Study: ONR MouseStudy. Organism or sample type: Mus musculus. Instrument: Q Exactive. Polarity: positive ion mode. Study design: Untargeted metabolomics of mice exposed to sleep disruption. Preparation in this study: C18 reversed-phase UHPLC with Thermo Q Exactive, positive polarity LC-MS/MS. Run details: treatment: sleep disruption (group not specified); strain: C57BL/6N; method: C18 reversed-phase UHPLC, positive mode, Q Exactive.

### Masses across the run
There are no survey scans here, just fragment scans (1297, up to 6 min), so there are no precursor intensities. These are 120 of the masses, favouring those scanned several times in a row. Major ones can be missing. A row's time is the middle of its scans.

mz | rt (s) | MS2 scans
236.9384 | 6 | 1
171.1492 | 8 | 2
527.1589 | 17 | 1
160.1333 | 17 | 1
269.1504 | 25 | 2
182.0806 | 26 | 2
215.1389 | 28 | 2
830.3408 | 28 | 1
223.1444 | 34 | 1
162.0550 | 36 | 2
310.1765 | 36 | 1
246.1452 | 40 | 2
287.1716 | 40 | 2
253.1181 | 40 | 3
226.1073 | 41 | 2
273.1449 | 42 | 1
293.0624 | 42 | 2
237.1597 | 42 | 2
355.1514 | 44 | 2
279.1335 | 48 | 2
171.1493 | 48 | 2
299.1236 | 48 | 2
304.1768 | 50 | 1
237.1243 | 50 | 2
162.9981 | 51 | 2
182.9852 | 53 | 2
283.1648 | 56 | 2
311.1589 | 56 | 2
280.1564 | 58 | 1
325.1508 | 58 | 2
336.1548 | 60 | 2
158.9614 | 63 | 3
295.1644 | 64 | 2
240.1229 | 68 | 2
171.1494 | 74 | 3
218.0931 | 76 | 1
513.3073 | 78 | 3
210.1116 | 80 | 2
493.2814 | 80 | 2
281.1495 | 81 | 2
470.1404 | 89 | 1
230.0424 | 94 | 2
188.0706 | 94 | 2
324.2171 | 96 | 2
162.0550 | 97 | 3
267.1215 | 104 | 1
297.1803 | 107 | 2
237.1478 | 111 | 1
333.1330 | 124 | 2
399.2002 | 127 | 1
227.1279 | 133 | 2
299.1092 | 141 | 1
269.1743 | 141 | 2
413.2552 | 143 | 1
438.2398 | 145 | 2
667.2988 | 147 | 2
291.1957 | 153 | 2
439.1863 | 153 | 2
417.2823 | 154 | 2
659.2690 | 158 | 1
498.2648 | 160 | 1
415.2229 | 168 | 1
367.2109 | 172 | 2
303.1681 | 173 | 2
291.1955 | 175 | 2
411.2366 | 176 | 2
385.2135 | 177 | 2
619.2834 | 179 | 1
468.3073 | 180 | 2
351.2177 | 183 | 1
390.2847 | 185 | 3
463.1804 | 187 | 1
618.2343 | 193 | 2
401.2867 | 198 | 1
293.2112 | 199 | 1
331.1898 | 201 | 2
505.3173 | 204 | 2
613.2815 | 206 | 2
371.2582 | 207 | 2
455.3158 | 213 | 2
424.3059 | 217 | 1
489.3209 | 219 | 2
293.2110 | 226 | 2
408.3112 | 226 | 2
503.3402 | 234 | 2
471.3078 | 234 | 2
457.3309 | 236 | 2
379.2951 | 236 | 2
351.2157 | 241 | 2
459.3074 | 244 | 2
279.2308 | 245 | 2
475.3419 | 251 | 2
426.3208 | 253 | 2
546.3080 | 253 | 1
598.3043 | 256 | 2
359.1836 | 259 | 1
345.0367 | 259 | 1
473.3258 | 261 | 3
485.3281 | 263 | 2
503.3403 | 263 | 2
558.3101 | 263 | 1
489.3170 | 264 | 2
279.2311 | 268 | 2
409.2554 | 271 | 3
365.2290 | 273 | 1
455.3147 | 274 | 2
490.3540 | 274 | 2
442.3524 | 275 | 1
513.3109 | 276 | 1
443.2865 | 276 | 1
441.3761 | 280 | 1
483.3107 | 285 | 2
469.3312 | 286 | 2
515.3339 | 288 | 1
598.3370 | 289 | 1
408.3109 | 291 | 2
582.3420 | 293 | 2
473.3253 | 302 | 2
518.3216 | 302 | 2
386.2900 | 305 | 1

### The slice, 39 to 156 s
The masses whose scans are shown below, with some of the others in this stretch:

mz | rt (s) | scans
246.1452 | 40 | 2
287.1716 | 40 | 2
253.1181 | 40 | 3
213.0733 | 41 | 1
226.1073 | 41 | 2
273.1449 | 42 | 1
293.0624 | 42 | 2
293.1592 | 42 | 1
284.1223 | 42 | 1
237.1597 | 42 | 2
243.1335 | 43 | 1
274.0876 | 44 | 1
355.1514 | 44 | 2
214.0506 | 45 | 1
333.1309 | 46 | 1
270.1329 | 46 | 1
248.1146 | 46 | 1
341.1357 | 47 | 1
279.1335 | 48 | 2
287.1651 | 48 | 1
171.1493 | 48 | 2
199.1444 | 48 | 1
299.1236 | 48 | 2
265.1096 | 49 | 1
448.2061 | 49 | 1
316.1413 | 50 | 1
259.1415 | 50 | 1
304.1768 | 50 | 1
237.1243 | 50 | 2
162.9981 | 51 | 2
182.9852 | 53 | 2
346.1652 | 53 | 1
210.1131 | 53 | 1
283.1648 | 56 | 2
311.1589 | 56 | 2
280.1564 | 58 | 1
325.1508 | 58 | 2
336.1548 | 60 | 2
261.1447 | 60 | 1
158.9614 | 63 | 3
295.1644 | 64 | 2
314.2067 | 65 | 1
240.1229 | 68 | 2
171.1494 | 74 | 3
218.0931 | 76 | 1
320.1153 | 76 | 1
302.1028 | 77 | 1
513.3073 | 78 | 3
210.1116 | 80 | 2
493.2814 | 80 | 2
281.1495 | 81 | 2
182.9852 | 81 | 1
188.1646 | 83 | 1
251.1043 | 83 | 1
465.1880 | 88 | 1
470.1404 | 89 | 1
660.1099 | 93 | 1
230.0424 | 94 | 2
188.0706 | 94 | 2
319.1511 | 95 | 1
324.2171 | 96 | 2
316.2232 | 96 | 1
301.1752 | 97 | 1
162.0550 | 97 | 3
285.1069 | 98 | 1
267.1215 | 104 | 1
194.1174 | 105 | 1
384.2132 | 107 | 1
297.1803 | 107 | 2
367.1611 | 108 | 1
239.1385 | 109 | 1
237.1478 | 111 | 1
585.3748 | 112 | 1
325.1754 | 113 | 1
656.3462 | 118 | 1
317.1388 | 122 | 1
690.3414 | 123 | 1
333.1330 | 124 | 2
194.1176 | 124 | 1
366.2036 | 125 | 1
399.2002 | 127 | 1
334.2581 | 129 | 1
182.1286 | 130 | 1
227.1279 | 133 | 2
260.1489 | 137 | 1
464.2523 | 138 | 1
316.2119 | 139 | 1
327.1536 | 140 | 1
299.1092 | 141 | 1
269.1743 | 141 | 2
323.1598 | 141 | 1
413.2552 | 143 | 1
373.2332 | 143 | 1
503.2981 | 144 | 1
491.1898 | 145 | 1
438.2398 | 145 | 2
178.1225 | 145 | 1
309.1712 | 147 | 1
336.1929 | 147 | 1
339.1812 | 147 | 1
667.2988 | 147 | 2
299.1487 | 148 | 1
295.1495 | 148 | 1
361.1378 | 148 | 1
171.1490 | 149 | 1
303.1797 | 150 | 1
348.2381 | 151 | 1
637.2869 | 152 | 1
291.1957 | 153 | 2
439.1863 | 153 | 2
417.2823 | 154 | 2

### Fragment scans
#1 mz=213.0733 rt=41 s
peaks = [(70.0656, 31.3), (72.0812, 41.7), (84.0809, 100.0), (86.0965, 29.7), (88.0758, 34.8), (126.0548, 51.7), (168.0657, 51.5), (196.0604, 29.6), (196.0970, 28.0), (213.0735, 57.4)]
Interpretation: Best ion formula, uncertain: C6H14KN4O2+. The call may need more than this one scan.
Ranked candidates for C6H14N4O2 [M+K]+: Arginine, NC(N)=NCCCC(N)C(=O)O: 0.17; other: 0.83
Annotated peaks: m/z 70.0656 C4H8N+; m/z 72.0812 C4H10N+; m/z 84.0809 C5H10N+; m/z 86.0965 C5H12N+; m/z 88.0758 C4H10NO+; m/z 213.0735 precursor

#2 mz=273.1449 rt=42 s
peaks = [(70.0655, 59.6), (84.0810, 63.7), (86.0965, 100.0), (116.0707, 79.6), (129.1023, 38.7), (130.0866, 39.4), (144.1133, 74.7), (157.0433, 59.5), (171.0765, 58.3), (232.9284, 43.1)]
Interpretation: Ion C12H21N2O5+, likely [M+H]+ of C12H20N2O5; structure open. Likely class: Carboxylic acids and derivatives.
Ranked candidates for C12H20N2O5 [M+H]+: COC(=O)NC(C(=O)N1CCCC1C(=O)O)C(C)C: 0.12; NC(CCCCC(=O)O)C(=O)N1CCCC1C(=O)O: 0.06; CCC(CC(N)C(=O)N1CCCC1C(=O)O)C(=O)O (in silico): 0.06; other: 0.76
Annotated peaks: m/z 70.0655 C4H8N+; m/z 84.0810 C5H10N+; m/z 86.0965 C5H12N+; m/z 116.0707 C5H10NO2+; m/z 129.1023 C6H13N2O+; m/z 130.0866 C6H12NO2+; m/z 171.0765 C7H11N2O3+

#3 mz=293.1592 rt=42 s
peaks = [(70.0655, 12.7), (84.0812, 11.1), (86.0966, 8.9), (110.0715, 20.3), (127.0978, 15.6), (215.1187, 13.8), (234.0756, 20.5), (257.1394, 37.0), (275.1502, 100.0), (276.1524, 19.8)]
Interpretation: Neutral losses: 2 H2O to 257.1394. By mass alone: 127.0978 C5H11N4+, 86.0966 C5H12N+, 84.0812 C5H10N+, 70.0655 C4H8N+. Tentative formulas, best first: C14H21N4O3+, score 0.15. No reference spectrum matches.

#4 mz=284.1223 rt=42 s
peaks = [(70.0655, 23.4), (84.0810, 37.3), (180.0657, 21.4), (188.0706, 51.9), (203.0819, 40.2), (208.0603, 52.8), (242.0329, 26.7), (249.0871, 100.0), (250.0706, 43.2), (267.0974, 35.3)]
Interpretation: Best ion formula, uncertain: C12H18N3O5+. A better scan would help confirm this.
Annotated peaks: m/z 70.0655 C4H8N+; m/z 84.0810 C5H10N+; m/z 180.0657 C9H10NO3+; m/z 188.0706 C11H10NO2+; m/z 203.0819 C11H11N2O2+; m/z 208.0603 C10H10NO4+ loss of C2H8N2O; m/z 249.0871 C12H13N2O4+ loss of H2O + NH3; m/z 267.0974 C12H15N2O5+ loss of NH3

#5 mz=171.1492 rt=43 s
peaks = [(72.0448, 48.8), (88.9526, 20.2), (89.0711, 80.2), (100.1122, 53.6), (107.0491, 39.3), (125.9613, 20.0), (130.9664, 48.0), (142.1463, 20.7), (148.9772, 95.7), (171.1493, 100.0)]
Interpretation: Ion C9H19N2O+, likely [M+H]+ of C9H18N2O; structure open.

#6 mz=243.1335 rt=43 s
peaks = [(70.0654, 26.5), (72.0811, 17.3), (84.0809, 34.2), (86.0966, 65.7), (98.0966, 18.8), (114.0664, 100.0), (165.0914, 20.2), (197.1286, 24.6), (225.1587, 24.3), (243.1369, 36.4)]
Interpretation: The ion is C11H19N2O4+.
Annotated peaks: m/z 70.0654 C4H8N+; m/z 72.0811 C4H10N+; m/z 84.0809 C5H10N+; m/z 86.0966 C5H12N+; m/z 98.0966 C6H12N+; m/z 165.0914 C10H13O2+ loss of CH6N2O2; m/z 197.1286 C10H17N2O2+ loss of CH2O2

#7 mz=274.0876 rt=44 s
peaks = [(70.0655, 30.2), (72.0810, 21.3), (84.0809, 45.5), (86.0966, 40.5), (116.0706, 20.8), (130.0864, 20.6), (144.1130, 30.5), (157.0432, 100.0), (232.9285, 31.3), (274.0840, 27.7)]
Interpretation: Best ion formula, uncertain: C18H12NO2+. A better scan would help confirm this.

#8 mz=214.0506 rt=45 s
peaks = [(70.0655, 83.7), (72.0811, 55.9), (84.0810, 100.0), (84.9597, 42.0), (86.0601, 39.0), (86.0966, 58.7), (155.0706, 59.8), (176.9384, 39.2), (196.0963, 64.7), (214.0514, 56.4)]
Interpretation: [M+Na]+ of C7H13NO3S; best candidate, uncertain: 3-(2-acetamidoethylsulfanyl)propanoic acid, CC(=O)NCCSCCC(=O)O. This ion alone may not settle the call.
Annotated peaks: m/z 70.0655 C4H8N+; m/z 72.0811 C4H10N+; m/z 84.0810 C5H10N+; m/z 86.0601 C4H8NO+; m/z 86.0966 C5H12N+; m/z 214.0514 precursor

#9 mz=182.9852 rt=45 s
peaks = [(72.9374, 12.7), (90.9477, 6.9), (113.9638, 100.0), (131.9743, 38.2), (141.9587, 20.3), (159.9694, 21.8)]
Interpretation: Reads as inorganic or metal-containing ion.

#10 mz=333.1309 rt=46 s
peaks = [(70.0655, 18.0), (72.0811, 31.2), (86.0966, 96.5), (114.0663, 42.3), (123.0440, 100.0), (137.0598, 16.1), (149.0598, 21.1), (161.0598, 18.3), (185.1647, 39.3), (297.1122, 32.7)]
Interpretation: By mass alone: 86.0966 C5H12N+, 72.0811 C4H10N+, 70.0655 C4H8N+. Possible markers: 86.0966 (leucine or isoleucine immonium), 70.0655 (proline immonium). No formula scored well. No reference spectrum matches.

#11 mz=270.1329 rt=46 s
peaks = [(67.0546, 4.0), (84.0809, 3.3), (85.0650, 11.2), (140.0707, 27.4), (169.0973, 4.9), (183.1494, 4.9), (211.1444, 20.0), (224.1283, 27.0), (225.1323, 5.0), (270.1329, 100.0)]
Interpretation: Best ion formula, uncertain: C13H20NO5+. This ion alone may not settle the call.
Annotated peaks: m/z 67.0546 C5H7+; m/z 84.0809 C5H10N+; m/z 85.0650 C5H9O+; m/z 140.0707 C7H10NO2+; m/z 224.1283 C12H18NO3+ loss of CH2O2; m/z 270.1329 precursor

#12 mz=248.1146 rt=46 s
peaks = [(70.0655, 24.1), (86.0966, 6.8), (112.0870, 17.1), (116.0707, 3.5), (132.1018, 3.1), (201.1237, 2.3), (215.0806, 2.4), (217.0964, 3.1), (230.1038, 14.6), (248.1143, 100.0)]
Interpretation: Neutral losses: H2O to 230.1038. By mass alone: 116.0707 C5H10NO2+, 86.0966 C5H12N+, 70.0655 C4H8N+. Possible markers: 86.0966 (leucine or isoleucine immonium), 70.0655 (proline immonium). No formula scored well. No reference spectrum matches.

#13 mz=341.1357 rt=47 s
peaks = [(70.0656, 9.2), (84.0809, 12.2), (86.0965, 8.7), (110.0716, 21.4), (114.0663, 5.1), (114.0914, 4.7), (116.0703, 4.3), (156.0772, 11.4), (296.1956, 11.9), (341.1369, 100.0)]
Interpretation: By mass alone: 116.0703 C5H10NO2+, 114.0914 C6H12NO+, 86.0965 C5H12N+, 84.0809 C5H10N+, 70.0656 C4H8N+. Possible markers: 86.0965 (leucine or isoleucine immonium), 84.0809 (lysine or pipecolate immonium), 70.0656 (proline immonium). No formula scored well. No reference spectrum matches.

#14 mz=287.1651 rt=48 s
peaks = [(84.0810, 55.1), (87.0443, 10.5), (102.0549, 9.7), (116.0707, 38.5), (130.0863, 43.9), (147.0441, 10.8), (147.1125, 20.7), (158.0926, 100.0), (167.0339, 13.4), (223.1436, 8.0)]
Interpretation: By mass alone: 87.0443 C4H7O2+, 84.0810 C5H10N+. Possible markers: 84.0810 (lysine or pipecolate immonium). No formula scored well. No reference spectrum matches.

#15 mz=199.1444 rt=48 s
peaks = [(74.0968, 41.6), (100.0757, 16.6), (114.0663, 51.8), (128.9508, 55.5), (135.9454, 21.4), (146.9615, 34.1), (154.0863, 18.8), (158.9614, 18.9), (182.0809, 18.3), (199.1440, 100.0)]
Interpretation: Best ion formula, uncertain: C10H19N2O2+.

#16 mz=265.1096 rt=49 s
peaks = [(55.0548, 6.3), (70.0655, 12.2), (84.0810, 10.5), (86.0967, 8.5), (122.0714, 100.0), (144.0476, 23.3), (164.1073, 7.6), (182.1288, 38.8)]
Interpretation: Best ion formula, uncertain: C12H17N4OS+.
Annotated peaks: m/z 55.0548 C4H7+; m/z 70.0655 C4H8N+; m/z 84.0810 C5H10N+; m/z 86.0967 C5H12N+; m/z 122.0714 C6H8N3+; m/z 144.0476 C6H10NOS+; m/z 164.1073 C10H14NO+

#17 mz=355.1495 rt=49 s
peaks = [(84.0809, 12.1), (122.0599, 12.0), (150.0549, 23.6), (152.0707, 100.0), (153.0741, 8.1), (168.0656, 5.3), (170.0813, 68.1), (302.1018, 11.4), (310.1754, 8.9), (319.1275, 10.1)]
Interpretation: Ion C16H23N2O7+, likely [M+H]+ of C16H22N2O7; structure open.
Annotated peaks: m/z 84.0809 C5H10N+; m/z 122.0599 C7H8NO+; m/z 150.0549 C8H8NO2+; m/z 152.0707 C8H10NO2+; m/z 168.0656 C8H10NO3+; m/z 170.0813 C8H12NO3+; m/z 302.1018 C16H16NO5+ loss of 2 H2O + NH3; m/z 319.1275 C16H19N2O5+ loss of 2 H2O

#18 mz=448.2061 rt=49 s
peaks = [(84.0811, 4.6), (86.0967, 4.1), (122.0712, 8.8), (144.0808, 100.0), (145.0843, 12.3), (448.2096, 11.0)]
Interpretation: By mass alone: 144.0808 C10H10N+, 122.0712 C6H8N3+. No formula scored well. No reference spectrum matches.

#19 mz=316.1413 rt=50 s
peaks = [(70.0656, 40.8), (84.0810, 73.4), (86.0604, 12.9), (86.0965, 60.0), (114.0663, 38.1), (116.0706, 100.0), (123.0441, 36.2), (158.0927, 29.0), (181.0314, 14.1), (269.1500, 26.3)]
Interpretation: By mass alone: 123.0441 C7H7O2+, 116.0706 C5H10NO2+, 86.0965 C5H12N+, 86.0604 C4H8NO+, 84.0810 C5H10N+, 70.0656 C4H8N+. Possible markers: 86.0965 (leucine or isoleucine immonium), 84.0810 (lysine or pipecolate immonium), 70.0656 (proline immonium). Tentative formulas, best first: C13H23N3O4P+, score 0.15. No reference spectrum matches.

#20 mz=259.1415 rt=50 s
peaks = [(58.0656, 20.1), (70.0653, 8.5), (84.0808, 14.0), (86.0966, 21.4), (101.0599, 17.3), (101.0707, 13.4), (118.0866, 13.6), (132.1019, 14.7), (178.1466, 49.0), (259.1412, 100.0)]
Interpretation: Ion C13H20N2NaO2+, likely [M+Na]+ of C13H20N2O2; structure open. This ion alone may not settle the call.
Annotated peaks: m/z 58.0656 C3H8N+; m/z 70.0653 C4H8N+; m/z 84.0808 C5H10N+; m/z 86.0966 C5H12N+; m/z 101.0599 C5H9O2+; m/z 101.0707 C4H9N2O+; m/z 118.0866 C5H12NO2+; m/z 132.1019 C6H14NO2+; m/z 178.1466 C11H18N2+•; m/z 259.1412 precursor

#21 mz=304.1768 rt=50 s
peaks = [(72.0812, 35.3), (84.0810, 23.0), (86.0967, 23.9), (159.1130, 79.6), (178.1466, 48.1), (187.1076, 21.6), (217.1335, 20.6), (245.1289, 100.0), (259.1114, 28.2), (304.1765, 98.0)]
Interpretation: Best ion formula, uncertain: C15H22N5O2+.
Ranked candidates for C15H21N5O2 [M+H]+: N=C(N)NCCCC1NC(=O)C(Cc2ccccc2)NC1=O: 0.35; other: 0.65
Annotated peaks: m/z 72.0812 C4H10N+; m/z 84.0810 C5H10N+; m/z 86.0967 C5H12N+; m/z 159.1130 C7H15N2O2+; m/z 178.1466 C11H18N2+•; m/z 217.1335 C13H17N2O+ loss of C2H5N3O; m/z 245.1289 C14H17N2O2+ loss of CH5N3; m/z 304.1765 precursor

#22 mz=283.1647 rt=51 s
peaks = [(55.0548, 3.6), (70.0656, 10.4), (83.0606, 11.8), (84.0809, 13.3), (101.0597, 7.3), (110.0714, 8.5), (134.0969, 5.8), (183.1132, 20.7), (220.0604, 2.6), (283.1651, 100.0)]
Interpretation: Best ion formula, uncertain: C14H23N2O4+. A better scan would help confirm this.
Annotated peaks: m/z 55.0548 C4H7+; m/z 70.0656 C4H8N+; m/z 83.0606 C4H7N2+; m/z 84.0809 C5H10N+; m/z 101.0597 C5H9O2+; m/z 134.0969 C9H12N+; m/z 183.1132 C9H15N2O2+; m/z 283.1651 precursor

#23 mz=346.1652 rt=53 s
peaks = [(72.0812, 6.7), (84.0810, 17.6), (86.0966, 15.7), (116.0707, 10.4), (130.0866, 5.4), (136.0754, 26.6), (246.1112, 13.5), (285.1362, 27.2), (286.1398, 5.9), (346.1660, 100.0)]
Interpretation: By mass alone: 130.0866 C6H12NO2+, 116.0707 C5H10NO2+, 86.0966 C5H12N+, 84.0810 C5H10N+, 72.0812 C4H10N+. Possible markers: 86.0966 (leucine or isoleucine immonium), 84.0810 (lysine or pipecolate immonium). No formula scored well. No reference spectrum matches.

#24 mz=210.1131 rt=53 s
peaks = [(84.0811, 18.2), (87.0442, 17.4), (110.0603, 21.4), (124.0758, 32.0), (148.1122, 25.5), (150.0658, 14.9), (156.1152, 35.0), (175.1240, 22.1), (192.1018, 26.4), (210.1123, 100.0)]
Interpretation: Ion C11H16NO3+, likely [M+H]+ of C11H15NO3; structure open.
Annotated peaks: m/z 84.0811 C5H10N+; m/z 87.0442 C4H7O2+; m/z 110.0603 C6H8NO+; m/z 124.0758 C7H10NO+ loss of C4H6O2; m/z 148.1122 C10H14N+ loss of CH2O3; m/z 192.1018 C11H14NO2+ loss of H2O; m/z 210.1123 precursor

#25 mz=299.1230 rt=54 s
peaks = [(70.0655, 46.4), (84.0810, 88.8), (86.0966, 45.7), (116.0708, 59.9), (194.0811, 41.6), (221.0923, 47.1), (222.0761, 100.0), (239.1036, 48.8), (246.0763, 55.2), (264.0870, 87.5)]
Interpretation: Best ion formula, uncertain: C13H19N2O6+.
Ranked candidates for C13H15NO6 [M+NH4]+: O=C(O)CCc1cc(O)c2n(c1=O)C(C(=O)O)CCC2: 0.16; other: 0.84
Annotated peaks: m/z 70.0655 C4H8N+; m/z 84.0810 C5H10N+; m/z 86.0966 C5H12N+; m/z 116.0708 C5H10NO2+; m/z 194.0811 C10H12NO3+; m/z 221.0923 C11H13N2O3+ loss of C2H6O3; m/z 222.0761 C11H12NO4+ loss of C2H7NO2; m/z 239.1036 C11H15N2O4+ loss of C2H4O2; m/z 246.0763 C13H12NO4+ loss of 2 H2O + NH3; m/z 264.0870 C13H14NO5+ loss of H2O + NH3

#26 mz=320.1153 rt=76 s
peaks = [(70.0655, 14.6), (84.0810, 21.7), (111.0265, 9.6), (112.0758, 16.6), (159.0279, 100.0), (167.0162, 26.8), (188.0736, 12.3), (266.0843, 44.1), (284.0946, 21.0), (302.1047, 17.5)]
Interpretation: Neutral losses: H2O to 302.1047, 2 H2O to 284.0946, 3 H2O to 266.0843, C5H8O4 to 188.0736. By mass alone: 112.0758 C6H10NO+, 84.0810 C5H10N+, 70.0655 C4H8N+. Possible markers: 84.0810 (lysine or pipecolate immonium). No formula scored well. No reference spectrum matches.

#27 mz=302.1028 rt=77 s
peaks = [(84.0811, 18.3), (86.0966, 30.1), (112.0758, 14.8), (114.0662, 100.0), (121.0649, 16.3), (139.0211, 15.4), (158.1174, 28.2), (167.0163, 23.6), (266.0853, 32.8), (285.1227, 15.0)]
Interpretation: Best ion formula, uncertain: C17H12N5O+.

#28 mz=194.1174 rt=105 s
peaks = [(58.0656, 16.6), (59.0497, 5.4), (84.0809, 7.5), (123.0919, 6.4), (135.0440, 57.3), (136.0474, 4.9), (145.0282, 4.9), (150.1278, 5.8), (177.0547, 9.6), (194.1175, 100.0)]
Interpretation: Ion C11H16NO2+, likely [M+H]+ of C11H15NO2; structure open.
Annotated peaks: m/z 58.0656 C3H8N+; m/z 59.0497 C3H7O+; m/z 84.0809 C5H10N+; m/z 135.0440 C8H7O2+ loss of C3H9N; m/z 150.1278 C10H16N+ loss of CO2; m/z 194.1175 precursor

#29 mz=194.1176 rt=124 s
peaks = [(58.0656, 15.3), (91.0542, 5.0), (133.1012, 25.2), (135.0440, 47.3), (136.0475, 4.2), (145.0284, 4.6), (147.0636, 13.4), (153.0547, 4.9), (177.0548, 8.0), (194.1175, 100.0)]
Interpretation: Ion C11H16NO2+, likely [M+H]+ of C11H15NO2; structure open.
Annotated peaks: m/z 58.0656 C3H8N+; m/z 91.0542 C7H7+; m/z 133.1012 C10H13+ loss of CH3NO2; m/z 135.0440 C8H7O2+ loss of C3H9N; m/z 194.1175 precursor

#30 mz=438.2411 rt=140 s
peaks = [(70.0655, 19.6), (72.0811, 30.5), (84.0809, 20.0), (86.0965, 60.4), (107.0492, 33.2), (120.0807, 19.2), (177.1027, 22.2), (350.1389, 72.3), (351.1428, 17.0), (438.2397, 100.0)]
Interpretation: Tentatively Lunarine, O=C1CCC23C=CC(=O)NCCCCNCCCNC(=O)C=Cc4ccc(c2c4)OC3C1 or a related isomer (C25H31N3O4, [M+H]+).
Ranked candidates for C25H31N3O4 [M+H]+: Lunarine, O=C1CCC23C=CC(=O)NCCCCNCCCNC(=O)C=Cc4ccc(c2c4)OC3C1: 0.39; other: 0.61
Annotated peaks: m/z 70.0655 C4H8N+; m/z 72.0811 C4H10N+; m/z 84.0809 C5H10N+; m/z 86.0965 C5H12N+; m/z 107.0492 C7H7O+; m/z 120.0807 C8H10N+; m/z 177.1027 C10H13N2O+; m/z 350.1389 C21H20NO4+ loss of C4H12N2; m/z 438.2397 precursor

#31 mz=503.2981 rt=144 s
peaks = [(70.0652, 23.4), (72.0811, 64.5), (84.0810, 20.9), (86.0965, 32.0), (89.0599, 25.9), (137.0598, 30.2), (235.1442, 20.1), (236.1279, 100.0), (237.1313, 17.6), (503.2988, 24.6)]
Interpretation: By mass alone: 89.0599 C4H9O2+, 86.0965 C5H12N+, 84.0810 C5H10N+, 72.0811 C4H10N+, 70.0652 C4H8N+. Possible markers: 89.0599 (polyethylene glycol unit), 86.0965 (leucine or isoleucine immonium), 84.0810 (lysine or pipecolate immonium). No formula scored well. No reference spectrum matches.

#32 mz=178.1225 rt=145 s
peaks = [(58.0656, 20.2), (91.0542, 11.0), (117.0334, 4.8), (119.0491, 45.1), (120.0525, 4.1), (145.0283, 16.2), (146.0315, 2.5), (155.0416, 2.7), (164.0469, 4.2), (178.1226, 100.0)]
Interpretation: Ion C11H16NO+, likely [M]+ of C11H16NO; structure open. A better scan would help confirm this.
Ranked candidates for C11H16NO [M]+: (3-formylphenyl)methyl-trimethylazanium, C[N+](C)(C)Cc1cccc(C=O)c1: 0.23; trimethyl(phenacyl)azanium, C[N+](C)(C)CC(=O)c1ccccc1: 0.13; (2-formylphenyl)methyl-trimethylazanium, C[N+](C)(C)Cc1ccccc1C=O: 0.08; (4-formylphenyl)methyl-trimethylazanium, C[N+](C)(C)Cc1ccc(C=O)cc1: 0.03; other: 0.53
Annotated peaks: m/z 58.0656 C3H8N+; m/z 91.0542 C7H7+ loss of C4H9NO; m/z 119.0491 C8H7O+ loss of C3H9N; m/z 178.1226 precursor

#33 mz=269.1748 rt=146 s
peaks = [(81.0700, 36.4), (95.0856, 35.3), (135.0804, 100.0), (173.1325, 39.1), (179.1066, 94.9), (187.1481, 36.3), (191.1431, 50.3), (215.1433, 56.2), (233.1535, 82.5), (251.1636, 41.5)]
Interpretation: Neutral losses: H2O to 251.1636, 2 H2O to 233.1535, 3 H2O to 215.1433. By mass alone: 95.0856 C7H11+, 81.0700 C6H9+. No formula scored well. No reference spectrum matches.

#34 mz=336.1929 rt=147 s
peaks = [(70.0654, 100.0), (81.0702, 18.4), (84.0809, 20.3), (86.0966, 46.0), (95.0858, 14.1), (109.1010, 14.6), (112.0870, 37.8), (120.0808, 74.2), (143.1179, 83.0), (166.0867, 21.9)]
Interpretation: Ion C17H26N3O4+, likely [M+H]+ of C17H25N3O4; structure open.
Ranked candidates for C17H25N3O4 [M+H]+: Gly-Ile-Phe, CCC(C)C(NC(=O)CN)C(=O)NC(Cc1ccccc1)C(=O)O: 0.23; Gly-Leu-Phe, CC(C)CC(NC(=O)CN)C(=O)NC(Cc1ccccc1)C(=O)O: 0.13; other: 0.64
Annotated peaks: m/z 70.0654 C4H8N+; m/z 81.0702 C6H9+; m/z 84.0809 C5H10N+; m/z 86.0966 C5H12N+; m/z 95.0858 C7H11+; m/z 109.1010 C8H13+; m/z 112.0870 C5H10N3+; m/z 120.0808 C8H10N+; m/z 143.1179 C7H15N2O+; m/z 166.0867 C9H12NO2+

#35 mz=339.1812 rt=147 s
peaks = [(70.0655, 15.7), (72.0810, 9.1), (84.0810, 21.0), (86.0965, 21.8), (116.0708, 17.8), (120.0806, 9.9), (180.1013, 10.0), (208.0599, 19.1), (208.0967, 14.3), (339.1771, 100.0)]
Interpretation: By mass alone: 120.0806 C8H10N+, 116.0708 C5H10NO2+, 86.0965 C5H12N+, 84.0810 C5H10N+, 72.0810 C4H10N+, 70.0655 C4H8N+. Possible markers: 120.0806 (phenylalanine immonium), 86.0965 (leucine or isoleucine immonium), 84.0810 (lysine or pipecolate immonium). No formula scored well. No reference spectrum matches.

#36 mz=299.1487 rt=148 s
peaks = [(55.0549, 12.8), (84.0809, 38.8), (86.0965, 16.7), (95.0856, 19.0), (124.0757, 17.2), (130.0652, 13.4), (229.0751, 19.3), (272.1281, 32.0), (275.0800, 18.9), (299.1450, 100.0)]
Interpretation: By mass alone: 130.0652 C9H8N+, 124.0757 C7H10NO+, 95.0856 C7H11+, 86.0965 C5H12N+, 84.0809 C5H10N+, 55.0549 C4H7+. Possible markers: 130.0652 (indole methylene), 86.0965 (leucine or isoleucine immonium), 84.0809 (lysine or pipecolate immonium). No formula scored well. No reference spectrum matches.

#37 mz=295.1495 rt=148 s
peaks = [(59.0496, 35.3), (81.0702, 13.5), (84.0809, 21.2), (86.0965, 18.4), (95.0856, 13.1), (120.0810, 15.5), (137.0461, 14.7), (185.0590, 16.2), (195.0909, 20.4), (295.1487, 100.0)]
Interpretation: Best ion formula, uncertain: C11H23N2O7+. The call may need more than this one scan.
Annotated peaks: m/z 59.0496 C3H7O+; m/z 81.0702 C6H9+; m/z 84.0809 C5H10N+; m/z 86.0965 C5H12N+; m/z 95.0856 C7H11+; m/z 120.0810 C8H10N+; m/z 295.1487 precursor

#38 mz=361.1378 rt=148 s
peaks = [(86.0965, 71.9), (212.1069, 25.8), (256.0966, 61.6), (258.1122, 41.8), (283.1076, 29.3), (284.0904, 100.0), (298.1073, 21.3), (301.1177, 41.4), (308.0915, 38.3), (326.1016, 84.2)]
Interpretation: Neutral losses: H2O + NH3 to 326.1016, C2H4O2 to 301.1177. By mass alone: 86.0965 C5H12N+. Possible markers: 86.0965 (leucine or isoleucine immonium). No formula scored well. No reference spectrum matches.

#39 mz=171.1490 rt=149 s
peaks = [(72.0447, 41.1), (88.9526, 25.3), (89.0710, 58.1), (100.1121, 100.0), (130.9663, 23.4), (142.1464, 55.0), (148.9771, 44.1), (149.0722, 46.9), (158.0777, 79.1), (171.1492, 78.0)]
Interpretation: Ion C9H19N2O+, likely [M+H]+ of C9H18N2O; structure open.
Annotated peaks: m/z 72.0447 C3H6NO+ loss of C6H13N; m/z 89.0710 C3H9N2O+ loss of C6H10; m/z 100.1121 C6H14N+ loss of C3H5NO; m/z 171.1492 precursor

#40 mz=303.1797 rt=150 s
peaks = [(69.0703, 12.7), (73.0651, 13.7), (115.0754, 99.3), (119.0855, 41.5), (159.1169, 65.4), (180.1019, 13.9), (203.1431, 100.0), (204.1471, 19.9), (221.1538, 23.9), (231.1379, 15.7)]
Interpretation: Ion C15H27O6+, likely [M+H]+ of C15H26O6; structure open.
Annotated peaks: m/z 69.0703 C5H9+; m/z 73.0651 C4H9O+; m/z 115.0754 C6H11O2+; m/z 119.0855 C9H11+; m/z 159.1169 C12H15+; m/z 203.1431 C14H19O+; m/z 221.1538 C14H21O2+; m/z 231.1379 C15H19O2+

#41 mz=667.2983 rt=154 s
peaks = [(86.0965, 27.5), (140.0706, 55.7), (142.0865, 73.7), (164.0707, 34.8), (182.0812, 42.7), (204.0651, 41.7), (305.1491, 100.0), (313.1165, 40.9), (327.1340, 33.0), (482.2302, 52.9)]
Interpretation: Ion C34H43N4O10+, likely [M+H]+ of C34H42N4O10; structure open.
Annotated peaks: m/z 86.0965 C5H12N+; m/z 140.0706 C7H10NO2+; m/z 142.0865 C7H12NO2+; m/z 164.0707 C9H10NO2+; m/z 182.0812 C9H12NO3+; m/z 204.0651 C11H10NO3+; m/z 305.1491 C16H21N2O4+; m/z 313.1165 C14H19NO7+•; m/z 327.1340 C18H19N2O4+

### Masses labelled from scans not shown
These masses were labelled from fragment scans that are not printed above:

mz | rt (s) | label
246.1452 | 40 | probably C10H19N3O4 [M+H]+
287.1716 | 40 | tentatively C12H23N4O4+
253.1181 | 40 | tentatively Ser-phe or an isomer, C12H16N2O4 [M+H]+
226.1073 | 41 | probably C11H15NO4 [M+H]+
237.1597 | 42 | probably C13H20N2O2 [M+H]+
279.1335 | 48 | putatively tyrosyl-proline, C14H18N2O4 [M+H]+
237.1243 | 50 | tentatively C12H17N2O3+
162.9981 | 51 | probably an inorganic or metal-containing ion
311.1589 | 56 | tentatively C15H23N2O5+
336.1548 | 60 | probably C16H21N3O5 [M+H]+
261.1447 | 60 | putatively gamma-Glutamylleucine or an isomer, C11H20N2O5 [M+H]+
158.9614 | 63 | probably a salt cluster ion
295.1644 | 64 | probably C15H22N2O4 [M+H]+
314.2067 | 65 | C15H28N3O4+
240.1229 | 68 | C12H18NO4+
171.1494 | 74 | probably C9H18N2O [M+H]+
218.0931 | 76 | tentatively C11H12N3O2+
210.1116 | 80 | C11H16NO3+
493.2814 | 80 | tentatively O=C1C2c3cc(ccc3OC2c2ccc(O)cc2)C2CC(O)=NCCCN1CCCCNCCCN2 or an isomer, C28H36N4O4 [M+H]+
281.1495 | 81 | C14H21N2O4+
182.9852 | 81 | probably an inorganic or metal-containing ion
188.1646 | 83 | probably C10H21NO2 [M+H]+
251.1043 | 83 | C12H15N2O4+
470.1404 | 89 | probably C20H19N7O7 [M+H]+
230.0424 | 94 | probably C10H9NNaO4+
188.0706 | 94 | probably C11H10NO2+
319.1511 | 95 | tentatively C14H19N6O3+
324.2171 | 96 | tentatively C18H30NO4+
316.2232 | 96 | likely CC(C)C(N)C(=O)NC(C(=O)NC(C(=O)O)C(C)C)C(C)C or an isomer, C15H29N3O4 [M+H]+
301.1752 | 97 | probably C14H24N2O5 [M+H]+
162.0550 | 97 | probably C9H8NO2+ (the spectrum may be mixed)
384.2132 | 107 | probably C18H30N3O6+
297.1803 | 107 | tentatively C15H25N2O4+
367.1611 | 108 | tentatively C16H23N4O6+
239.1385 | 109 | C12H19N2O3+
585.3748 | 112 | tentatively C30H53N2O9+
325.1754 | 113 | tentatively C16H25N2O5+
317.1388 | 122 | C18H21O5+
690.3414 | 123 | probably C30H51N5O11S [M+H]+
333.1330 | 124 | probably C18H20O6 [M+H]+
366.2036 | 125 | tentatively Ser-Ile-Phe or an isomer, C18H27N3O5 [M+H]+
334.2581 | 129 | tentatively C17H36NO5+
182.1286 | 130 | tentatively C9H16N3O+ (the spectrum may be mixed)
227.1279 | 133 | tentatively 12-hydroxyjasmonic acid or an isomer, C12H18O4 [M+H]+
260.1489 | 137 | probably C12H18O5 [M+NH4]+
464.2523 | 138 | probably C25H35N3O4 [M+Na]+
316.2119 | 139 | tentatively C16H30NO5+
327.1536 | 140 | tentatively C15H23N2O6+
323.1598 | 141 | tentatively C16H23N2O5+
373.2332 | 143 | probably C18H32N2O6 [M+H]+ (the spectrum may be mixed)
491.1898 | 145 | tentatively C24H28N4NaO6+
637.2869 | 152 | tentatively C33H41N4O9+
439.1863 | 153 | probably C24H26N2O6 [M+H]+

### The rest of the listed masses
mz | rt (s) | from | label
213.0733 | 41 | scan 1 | tentatively C6H14KN4O2+
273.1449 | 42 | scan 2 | probably C12H20N2O5 [M+H]+
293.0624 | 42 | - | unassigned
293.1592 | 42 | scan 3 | unassigned
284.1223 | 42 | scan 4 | tentatively C12H18N3O5+
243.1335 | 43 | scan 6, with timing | probably [M+NH4]+ of the molecule that gives 226.1073 (C11H15NO4)
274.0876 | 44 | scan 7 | tentatively C18H12NO2+
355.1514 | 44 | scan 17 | probably C16H22N2O7 [M+H]+
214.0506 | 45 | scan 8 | tentatively 3-(2-acetamidoethylsulfanyl)propanoic acid, C7H13NO3S [M+Na]+
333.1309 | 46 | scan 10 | unassigned
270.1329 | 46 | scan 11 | tentatively C13H20NO5+
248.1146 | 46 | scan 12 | unassigned
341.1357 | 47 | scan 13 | unassigned
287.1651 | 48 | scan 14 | unassigned
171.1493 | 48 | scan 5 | probably C9H18N2O [M+H]+
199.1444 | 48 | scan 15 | tentatively C10H19N2O2+
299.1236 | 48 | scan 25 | tentatively C13H19N2O6+
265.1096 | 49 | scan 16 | tentatively C12H17N4OS+
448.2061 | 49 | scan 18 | unassigned
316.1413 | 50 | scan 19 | unassigned
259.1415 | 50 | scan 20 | probably C13H20N2O2 [M+Na]+
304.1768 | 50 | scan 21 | tentatively C15H22N5O2+
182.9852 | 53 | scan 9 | probably an inorganic or metal-containing ion
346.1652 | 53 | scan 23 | unassigned
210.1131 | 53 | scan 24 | probably C11H15NO3 [M+H]+
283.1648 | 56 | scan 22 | tentatively C14H23N2O4+
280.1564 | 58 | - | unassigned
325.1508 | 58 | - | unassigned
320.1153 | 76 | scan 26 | unassigned
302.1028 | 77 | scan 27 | tentatively C17H12N5O+
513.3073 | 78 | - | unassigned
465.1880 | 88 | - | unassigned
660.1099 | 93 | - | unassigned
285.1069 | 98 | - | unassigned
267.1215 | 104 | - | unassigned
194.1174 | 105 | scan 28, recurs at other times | probably C11H15NO2 [M+H]+ (perhaps background, or a peak's tail)
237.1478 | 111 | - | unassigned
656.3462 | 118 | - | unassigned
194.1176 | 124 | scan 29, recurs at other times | probably C11H15NO2 [M+H]+ (perhaps background, or a peak's tail)
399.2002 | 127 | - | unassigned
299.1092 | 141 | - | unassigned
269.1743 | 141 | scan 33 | unassigned
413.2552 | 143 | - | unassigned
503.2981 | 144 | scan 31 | unassigned
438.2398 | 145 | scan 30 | tentatively Lunarine or an isomer, C25H31N3O4 [M+H]+
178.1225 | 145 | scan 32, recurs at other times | probably C11H16NO [M]+ (perhaps background, or a peak's tail)
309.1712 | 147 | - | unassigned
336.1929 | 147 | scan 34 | probably C17H25N3O4 [M+H]+
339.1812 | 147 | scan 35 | unassigned
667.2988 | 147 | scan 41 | probably C34H42N4O10 [M+H]+
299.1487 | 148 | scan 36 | unassigned
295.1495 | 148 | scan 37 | tentatively C11H23N2O7+
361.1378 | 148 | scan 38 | unassigned
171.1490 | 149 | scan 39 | probably C9H18N2O [M+H]+
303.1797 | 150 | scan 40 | probably C15H26O6 [M+H]+
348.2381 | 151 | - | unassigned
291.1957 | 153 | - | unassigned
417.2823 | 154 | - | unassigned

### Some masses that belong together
- At 41 s, 2 masses probably come from one molecule, C11H15NO4: 226.1073 [M+H]+ and 243.1335 [M+NH4]+.